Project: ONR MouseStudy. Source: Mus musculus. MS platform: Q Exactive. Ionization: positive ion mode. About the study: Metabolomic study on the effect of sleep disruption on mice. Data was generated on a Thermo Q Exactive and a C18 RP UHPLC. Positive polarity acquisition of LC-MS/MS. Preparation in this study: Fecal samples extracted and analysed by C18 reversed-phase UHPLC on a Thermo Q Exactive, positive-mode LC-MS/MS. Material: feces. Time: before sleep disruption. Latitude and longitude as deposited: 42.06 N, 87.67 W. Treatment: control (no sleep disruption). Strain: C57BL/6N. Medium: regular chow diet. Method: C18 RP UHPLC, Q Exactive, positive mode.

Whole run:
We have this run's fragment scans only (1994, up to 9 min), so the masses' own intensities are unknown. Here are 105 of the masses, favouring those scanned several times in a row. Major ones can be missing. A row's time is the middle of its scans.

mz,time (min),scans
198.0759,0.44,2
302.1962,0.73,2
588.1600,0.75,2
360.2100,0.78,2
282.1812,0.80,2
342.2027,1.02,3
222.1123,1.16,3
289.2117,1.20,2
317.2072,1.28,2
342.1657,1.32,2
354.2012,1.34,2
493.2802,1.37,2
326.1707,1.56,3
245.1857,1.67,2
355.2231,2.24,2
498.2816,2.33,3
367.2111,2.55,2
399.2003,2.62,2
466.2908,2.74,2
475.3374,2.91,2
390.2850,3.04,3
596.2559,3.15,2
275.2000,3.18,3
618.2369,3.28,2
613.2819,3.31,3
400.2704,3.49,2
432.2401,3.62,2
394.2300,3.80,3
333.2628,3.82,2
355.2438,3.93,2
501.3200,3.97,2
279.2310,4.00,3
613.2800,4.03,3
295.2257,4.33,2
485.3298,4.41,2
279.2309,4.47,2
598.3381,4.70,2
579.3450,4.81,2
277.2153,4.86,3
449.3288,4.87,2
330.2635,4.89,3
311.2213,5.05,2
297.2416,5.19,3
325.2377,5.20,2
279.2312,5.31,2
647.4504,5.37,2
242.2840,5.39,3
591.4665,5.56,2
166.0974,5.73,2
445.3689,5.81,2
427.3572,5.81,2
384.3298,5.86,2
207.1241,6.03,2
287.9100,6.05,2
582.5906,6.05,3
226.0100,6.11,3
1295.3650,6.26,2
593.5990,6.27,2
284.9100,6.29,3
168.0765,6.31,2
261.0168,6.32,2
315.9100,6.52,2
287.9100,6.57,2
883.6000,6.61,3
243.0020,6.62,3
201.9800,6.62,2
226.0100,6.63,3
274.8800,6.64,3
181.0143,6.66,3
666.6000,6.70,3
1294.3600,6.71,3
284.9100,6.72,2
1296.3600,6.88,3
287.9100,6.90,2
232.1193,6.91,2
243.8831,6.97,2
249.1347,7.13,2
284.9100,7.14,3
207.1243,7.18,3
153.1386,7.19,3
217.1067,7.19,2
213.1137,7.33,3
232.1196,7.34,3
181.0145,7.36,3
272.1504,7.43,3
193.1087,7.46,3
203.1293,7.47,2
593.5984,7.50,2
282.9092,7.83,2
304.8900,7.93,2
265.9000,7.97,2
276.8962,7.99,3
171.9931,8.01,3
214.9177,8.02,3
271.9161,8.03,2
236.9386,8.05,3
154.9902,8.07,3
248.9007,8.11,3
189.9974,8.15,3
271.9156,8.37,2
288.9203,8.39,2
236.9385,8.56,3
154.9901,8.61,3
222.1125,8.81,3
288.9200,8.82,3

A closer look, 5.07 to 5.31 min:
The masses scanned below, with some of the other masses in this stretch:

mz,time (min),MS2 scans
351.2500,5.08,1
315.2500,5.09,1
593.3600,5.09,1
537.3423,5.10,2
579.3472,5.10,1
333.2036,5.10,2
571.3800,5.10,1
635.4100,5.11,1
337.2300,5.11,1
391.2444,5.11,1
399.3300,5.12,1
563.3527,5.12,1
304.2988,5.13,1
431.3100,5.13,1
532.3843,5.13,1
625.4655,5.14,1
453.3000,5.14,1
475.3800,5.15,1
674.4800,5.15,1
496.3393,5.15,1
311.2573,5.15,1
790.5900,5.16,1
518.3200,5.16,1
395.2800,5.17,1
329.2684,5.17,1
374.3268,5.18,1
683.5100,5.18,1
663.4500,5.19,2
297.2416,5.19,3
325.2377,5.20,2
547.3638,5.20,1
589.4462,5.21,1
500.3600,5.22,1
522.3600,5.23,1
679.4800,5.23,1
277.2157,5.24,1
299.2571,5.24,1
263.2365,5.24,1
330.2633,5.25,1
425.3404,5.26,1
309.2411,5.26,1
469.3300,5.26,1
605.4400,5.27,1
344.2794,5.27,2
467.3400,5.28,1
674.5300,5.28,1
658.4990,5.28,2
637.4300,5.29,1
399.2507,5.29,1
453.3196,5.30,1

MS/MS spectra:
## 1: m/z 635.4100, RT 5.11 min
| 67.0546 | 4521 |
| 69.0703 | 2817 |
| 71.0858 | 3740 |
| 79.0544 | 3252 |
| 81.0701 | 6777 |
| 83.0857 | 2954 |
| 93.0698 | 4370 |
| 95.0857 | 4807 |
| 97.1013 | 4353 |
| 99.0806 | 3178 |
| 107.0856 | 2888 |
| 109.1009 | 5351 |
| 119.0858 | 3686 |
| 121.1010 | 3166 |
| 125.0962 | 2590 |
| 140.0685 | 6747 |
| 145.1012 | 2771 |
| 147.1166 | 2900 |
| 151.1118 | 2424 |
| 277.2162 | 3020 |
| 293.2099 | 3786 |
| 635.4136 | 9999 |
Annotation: Fragment formulas: 109.1009 C8H13+, 95.0857 C7H11+, 81.0701 C6H9+, 67.0546 C5H7+. Best ion formula, uncertain: C36H59O9+.

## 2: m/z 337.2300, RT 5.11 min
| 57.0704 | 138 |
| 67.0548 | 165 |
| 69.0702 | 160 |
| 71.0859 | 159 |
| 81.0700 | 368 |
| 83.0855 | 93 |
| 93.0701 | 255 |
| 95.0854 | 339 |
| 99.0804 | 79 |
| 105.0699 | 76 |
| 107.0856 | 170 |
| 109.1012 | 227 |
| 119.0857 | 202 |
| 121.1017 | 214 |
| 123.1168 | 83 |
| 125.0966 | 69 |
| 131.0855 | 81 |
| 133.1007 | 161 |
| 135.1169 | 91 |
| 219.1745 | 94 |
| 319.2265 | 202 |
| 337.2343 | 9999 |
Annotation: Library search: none. Formula: undetermined. Low-mass fragments fit 119.0857 C9H11+, 109.1012 C8H13+, 95.0854 C7H11+, 93.0701 C7H9+, 81.0700 C6H9+.

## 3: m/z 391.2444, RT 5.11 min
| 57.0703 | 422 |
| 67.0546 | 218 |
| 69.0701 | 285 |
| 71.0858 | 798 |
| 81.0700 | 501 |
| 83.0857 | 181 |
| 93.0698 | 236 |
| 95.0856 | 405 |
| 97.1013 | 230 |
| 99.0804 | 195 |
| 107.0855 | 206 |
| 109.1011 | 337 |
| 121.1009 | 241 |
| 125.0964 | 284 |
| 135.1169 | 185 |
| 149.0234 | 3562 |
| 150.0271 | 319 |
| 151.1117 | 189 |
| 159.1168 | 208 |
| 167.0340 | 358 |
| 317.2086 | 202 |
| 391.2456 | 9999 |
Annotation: Assigned product ions: 167.0340 C8H7O4+, 149.0234 C8H5O3+, 95.0856 C7H11+, 81.0700 C6H9+, 71.0858 C5H11+, 57.0703 C4H9+. Best ion formula, uncertain: C21H36NaO5+.
Structure candidates for C21H36O5 [M+Na]+, most likely first: 22% [(2R,4R)-2-acetyloxy-1-hydroxyheptadec-16-yn-4-yl] acetate, C#CCCCCCCCCCCCC(CC(CO)OC(C)=O)OC(C)=O; 78% other

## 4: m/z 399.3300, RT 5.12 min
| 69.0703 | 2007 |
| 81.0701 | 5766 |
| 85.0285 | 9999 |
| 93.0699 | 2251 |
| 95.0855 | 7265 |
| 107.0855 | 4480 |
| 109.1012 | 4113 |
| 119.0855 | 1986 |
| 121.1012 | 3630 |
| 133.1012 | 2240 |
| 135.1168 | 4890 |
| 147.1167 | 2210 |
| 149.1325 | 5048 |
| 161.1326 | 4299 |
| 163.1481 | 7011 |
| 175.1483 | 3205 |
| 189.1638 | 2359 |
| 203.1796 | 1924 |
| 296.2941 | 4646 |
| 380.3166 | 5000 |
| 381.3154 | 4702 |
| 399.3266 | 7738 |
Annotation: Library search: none. Ranked ion formulas (unconfirmed): C21H43N4O3+, score 0.40. Low-mass fragments fit 163.1481 C12H19+, 149.1325 C11H17+, 95.0855 C7H11+, 85.0285 C4H5O2+, 81.0701 C6H9+.

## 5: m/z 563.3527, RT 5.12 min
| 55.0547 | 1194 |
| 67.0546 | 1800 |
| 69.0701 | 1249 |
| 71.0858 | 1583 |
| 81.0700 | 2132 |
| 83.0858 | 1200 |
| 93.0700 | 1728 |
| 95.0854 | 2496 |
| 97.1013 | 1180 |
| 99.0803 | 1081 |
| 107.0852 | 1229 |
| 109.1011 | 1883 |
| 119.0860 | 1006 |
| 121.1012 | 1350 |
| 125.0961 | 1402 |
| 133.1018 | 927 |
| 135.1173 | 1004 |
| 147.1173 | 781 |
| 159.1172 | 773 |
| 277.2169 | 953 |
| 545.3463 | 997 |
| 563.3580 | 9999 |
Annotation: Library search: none. Ranked ion formulas (unconfirmed): C27H51N2O10+, score 0.11. Low-mass fragments fit 109.1011 C8H13+, 95.0854 C7H11+, 93.0700 C7H9+, 81.0700 C6H9+, 67.0546 C5H7+.

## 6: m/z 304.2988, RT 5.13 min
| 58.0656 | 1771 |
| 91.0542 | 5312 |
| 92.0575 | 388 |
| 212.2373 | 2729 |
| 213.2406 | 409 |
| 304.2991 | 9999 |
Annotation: [M]+ of C21H38N; probably Benzododecinium, CCCCCCCCCCCC[N+](C)(C)Cc1ccccc1 or a near isomer. Likely class: Benzene and substituted derivatives.

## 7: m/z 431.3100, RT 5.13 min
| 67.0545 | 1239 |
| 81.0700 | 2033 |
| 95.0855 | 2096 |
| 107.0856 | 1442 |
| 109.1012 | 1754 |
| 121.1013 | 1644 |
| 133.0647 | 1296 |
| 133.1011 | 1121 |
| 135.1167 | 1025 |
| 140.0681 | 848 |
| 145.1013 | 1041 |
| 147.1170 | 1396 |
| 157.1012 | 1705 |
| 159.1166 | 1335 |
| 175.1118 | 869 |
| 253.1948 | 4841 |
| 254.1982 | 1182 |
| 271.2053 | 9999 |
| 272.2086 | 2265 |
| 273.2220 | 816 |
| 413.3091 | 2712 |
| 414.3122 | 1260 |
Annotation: Likely formula C22H42N2O6 ([M+H]+, ion C22H43N2O6+). This scan alone may not settle the call.
Structure candidates for C22H42N2O6 [M+H]+, most likely first: 9% N-3-hydroxy-13-methyl-hexadecanoyl glycyl-serine, CC(C)CCCCCCCCCCCC(O)CC(=O)NCC(=O)NC(CO)C(=O)O; 3% CCCCCCCCCCCCCCC(O)CC(=O)NCC(=O)NC(CO)C(=O)O (in silico); 88% other

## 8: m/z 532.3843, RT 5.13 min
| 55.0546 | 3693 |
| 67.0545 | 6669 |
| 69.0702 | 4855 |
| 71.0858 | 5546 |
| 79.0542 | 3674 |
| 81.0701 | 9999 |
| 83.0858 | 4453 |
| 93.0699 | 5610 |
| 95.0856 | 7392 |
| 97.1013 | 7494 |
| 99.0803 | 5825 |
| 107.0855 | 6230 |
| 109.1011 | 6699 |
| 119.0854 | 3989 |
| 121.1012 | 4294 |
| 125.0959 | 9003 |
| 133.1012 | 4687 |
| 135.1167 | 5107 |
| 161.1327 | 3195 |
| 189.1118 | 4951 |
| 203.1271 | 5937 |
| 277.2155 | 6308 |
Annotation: Likely formula C28H50O8 ([M+NH4]+, ion C28H54NO8+).

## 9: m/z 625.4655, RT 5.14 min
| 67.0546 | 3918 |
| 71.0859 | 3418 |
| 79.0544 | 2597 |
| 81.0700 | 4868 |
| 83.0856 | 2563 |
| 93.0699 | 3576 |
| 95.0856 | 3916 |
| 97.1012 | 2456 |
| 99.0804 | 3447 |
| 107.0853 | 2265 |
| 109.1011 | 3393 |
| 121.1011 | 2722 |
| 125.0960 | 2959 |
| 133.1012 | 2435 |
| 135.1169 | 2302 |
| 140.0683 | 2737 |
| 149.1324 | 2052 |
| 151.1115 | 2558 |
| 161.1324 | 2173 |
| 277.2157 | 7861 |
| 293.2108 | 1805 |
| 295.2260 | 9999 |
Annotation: The ion is C36H65O8+.

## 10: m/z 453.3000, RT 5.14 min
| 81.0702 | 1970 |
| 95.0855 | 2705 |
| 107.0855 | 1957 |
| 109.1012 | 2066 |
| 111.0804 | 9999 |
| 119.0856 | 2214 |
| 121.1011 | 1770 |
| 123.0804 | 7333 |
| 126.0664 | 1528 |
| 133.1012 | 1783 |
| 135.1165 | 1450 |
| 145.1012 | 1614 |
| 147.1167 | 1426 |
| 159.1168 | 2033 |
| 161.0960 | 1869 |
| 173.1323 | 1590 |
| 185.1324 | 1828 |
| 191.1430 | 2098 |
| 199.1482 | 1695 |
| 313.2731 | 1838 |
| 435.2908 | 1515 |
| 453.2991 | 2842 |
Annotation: Likely formula C29H40O4 ([M+H]+, ion C29H41O4+).

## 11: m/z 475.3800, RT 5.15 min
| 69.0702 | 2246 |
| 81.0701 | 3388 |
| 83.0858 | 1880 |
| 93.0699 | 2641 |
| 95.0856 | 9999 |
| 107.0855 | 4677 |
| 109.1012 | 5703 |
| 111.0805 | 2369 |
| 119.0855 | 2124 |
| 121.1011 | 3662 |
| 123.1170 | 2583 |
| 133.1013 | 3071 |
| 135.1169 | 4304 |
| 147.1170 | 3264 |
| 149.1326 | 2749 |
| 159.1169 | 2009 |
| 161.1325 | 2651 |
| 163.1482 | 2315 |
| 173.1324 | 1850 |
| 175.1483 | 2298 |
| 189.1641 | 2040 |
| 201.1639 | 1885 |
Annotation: The ion is C30H51O4+.

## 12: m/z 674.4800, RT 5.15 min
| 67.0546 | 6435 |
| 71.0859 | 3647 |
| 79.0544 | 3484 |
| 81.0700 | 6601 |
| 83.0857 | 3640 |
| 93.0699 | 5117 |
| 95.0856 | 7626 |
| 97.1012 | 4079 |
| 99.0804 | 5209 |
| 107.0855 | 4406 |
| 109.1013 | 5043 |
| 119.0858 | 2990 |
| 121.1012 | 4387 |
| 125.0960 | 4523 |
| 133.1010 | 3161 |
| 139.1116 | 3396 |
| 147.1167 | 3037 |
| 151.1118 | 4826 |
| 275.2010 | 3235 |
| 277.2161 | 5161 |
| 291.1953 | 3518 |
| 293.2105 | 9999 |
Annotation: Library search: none. Ranked ion formulas (unconfirmed): C36H68NO10+, score 0.12. Low-mass fragments fit 109.1013 C8H13+, 95.0856 C7H11+, 93.0699 C7H9+, 81.0700 C6H9+, 67.0546 C5H7+.

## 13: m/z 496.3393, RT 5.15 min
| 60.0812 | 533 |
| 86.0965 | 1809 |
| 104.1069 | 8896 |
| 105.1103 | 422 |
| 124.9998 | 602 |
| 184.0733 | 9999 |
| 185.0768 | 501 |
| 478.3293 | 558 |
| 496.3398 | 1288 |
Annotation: [M+H]+ of LPC 16:0, C24H50NO7P (rule-based lipid annotation).

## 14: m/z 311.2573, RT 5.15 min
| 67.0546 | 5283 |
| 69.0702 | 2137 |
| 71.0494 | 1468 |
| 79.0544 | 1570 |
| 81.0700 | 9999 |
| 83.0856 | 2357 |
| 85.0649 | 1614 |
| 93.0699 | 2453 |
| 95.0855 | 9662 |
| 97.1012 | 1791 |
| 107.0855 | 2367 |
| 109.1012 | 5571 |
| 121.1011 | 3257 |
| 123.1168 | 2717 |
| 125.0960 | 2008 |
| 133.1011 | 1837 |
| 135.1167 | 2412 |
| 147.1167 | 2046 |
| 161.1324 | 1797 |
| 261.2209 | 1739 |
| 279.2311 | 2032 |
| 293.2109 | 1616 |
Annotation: The ion is C19H35O3+.

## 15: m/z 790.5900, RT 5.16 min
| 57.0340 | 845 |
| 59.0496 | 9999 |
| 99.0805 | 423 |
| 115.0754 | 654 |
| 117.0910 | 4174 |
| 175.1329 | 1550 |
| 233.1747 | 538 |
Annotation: Likely CC(O)COC(C)COC(C)COC(C)COC(C)COC(C)COC(C)COC(C)COC(C)COC(C)COC(C)COC(C)COC(C)CO (C39H80O14, [M+NH4]+).
Structure candidates for C39H80O14 [M+NH4]+, most likely first: 77% CC(O)COC(C)COC(C)COC(C)COC(C)COC(C)COC(C)COC(C)COC(C)COC(C)COC(C)COC(C)COC(C)CO; 23% other

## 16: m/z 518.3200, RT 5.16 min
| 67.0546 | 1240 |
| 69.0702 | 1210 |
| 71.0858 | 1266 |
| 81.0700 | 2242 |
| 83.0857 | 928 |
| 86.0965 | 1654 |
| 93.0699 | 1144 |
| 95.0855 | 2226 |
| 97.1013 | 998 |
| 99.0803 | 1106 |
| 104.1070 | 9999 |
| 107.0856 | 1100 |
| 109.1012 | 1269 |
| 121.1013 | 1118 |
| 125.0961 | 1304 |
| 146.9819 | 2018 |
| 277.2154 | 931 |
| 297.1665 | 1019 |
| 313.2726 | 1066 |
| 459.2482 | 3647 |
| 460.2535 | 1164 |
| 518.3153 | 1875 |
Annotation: Elutes with scan 13, and the two masses fit one molecule, C24H50NO7P, as [M+H]+ there and [M+Na]+ here. Level 3: C24H50NO7P | [M+Na]+ | LPC 16:0 or isomer.

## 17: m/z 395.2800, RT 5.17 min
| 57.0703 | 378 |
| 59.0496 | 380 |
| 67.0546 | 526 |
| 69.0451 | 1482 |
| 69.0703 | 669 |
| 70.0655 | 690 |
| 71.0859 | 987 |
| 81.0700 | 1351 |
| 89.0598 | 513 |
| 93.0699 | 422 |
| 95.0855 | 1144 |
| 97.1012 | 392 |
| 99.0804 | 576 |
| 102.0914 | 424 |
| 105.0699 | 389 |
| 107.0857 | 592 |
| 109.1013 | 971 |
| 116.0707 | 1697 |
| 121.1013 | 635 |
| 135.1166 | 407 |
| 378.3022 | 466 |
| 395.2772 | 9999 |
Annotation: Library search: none. Formula: undetermined. Low-mass fragments fit 116.0707 C5H10NO2+, 95.0855 C7H11+, 81.0700 C6H9+, 71.0859 C5H11+, 69.0451 C3H5N2+.

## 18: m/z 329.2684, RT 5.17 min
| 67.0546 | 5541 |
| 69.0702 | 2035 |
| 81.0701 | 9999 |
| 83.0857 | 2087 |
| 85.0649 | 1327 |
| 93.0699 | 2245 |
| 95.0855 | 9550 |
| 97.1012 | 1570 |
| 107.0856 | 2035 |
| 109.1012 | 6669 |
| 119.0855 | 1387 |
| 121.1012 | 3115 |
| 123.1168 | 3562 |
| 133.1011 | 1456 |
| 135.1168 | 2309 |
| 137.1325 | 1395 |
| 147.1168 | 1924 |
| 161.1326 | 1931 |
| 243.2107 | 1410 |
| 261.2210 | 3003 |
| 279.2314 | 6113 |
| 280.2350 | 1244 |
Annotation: Likely formula C19H36O4 ([M+H]+, ion C19H37O4+).

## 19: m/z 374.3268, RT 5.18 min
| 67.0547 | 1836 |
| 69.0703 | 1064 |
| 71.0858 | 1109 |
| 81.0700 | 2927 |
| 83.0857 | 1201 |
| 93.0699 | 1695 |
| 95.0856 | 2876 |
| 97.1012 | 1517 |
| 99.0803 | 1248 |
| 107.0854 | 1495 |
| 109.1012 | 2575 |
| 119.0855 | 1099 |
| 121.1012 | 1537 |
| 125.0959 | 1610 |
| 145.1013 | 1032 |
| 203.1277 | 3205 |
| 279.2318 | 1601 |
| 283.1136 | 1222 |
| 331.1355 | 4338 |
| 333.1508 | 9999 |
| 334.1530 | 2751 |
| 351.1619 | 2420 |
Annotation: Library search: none. Formula: undetermined. Low-mass fragments fit 109.1012 C8H13+, 95.0856 C7H11+, 93.0699 C7H9+, 81.0700 C6H9+, 67.0547 C5H7+.

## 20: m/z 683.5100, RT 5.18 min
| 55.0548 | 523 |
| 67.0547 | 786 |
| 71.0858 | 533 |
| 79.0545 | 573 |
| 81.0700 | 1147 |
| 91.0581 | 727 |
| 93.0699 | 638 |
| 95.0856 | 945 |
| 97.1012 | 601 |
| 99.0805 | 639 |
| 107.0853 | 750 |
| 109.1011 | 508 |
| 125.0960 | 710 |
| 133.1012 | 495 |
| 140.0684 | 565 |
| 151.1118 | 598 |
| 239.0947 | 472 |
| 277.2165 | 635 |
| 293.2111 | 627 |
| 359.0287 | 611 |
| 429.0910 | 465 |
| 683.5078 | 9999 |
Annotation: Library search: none. Formula: undetermined. Low-mass fragments fit 107.0853 C8H11+, 95.0856 C7H11+, 93.0699 C7H9+, 81.0700 C6H9+, 67.0547 C5H7+.

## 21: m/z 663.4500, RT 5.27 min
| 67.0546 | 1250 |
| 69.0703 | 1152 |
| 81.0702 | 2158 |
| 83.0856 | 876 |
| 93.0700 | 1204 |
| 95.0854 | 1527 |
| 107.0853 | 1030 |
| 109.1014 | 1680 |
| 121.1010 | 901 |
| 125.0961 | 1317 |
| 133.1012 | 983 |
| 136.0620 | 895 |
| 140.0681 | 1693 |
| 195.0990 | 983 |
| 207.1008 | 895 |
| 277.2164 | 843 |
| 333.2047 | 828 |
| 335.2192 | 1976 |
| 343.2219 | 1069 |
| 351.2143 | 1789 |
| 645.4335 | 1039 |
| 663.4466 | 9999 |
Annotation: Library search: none. Formula: undetermined. Low-mass fragments fit 109.1014 C8H13+, 95.0854 C7H11+, 93.0700 C7H9+, 81.0702 C6H9+, 67.0546 C5H7+.

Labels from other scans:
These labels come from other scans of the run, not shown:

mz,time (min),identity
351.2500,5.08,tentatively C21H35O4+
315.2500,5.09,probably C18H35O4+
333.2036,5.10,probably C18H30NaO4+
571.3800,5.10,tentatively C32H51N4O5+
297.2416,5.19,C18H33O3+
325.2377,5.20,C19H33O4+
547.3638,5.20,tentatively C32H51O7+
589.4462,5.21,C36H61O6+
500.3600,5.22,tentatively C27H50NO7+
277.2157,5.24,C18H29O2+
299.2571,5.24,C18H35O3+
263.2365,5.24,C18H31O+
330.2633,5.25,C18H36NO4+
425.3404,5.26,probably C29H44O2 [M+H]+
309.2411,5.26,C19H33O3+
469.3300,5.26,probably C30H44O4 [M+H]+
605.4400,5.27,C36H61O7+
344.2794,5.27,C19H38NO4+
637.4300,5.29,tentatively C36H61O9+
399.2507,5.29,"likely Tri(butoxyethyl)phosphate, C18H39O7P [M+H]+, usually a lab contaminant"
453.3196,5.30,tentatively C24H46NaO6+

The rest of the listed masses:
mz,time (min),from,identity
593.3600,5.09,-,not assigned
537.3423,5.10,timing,probably [M+Na]+ of the molecule that gives 532.3843 (C28H50O8)
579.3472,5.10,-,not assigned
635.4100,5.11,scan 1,tentatively C36H59O9+
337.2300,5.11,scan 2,not assigned
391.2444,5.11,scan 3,tentatively C21H36NaO5+
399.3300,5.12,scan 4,not assigned
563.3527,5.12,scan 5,not assigned
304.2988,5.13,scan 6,"likely Benzododecinium or an isomer, C21H38N [M]+, usually a lab contaminant"
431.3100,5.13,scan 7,probably C22H42N2O6 [M+H]+
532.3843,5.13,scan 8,probably C28H50O8 [M+NH4]+
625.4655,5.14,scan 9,C36H65O8+
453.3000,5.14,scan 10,probably C29H40O4 [M+H]+
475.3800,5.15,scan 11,C30H51O4+
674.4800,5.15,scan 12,not assigned
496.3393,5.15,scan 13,"LPC 16:0, C24H50NO7P [M+H]+"
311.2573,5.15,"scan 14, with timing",probably [M+H-H2O]+ of the molecule that gives 329.2684 (C19H36O4)
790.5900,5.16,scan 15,"likely CC(O)COC(C)COC(C)COC(C)COC(C)COC(C)COC(C)COC(C)COC(C)COC(C)COC(C)COC(C)COC(C)CO, C39H80O14 [M+NH4]+, usually a lab contaminant"
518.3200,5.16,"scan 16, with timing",probably [M+Na]+ of the molecule that gives 496.3393 (LPC 16:0)
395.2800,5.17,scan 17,not assigned
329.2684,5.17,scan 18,probably C19H36O4 [M+H]+
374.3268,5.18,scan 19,not assigned
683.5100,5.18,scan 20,not assigned
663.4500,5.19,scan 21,not assigned
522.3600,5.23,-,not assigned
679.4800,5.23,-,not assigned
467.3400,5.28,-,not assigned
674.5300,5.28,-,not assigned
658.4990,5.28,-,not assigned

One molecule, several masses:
- At 5.13 min, 2 masses probably come from one molecule, C28H50O8: 532.3843 [M+NH4]+ and 537.3423 [M+Na]+.
- At 5.15 min, 2 masses probably come from one molecule, LPC 16:0 (C24H50NO7P): 496.3393 [M+H]+ and 518.3200 [M+Na]+.
- At 5.17 min, 2 masses probably come from one molecule, C19H36O4: 329.2684 [M+H]+ and 311.2573 [M+H-H2O]+.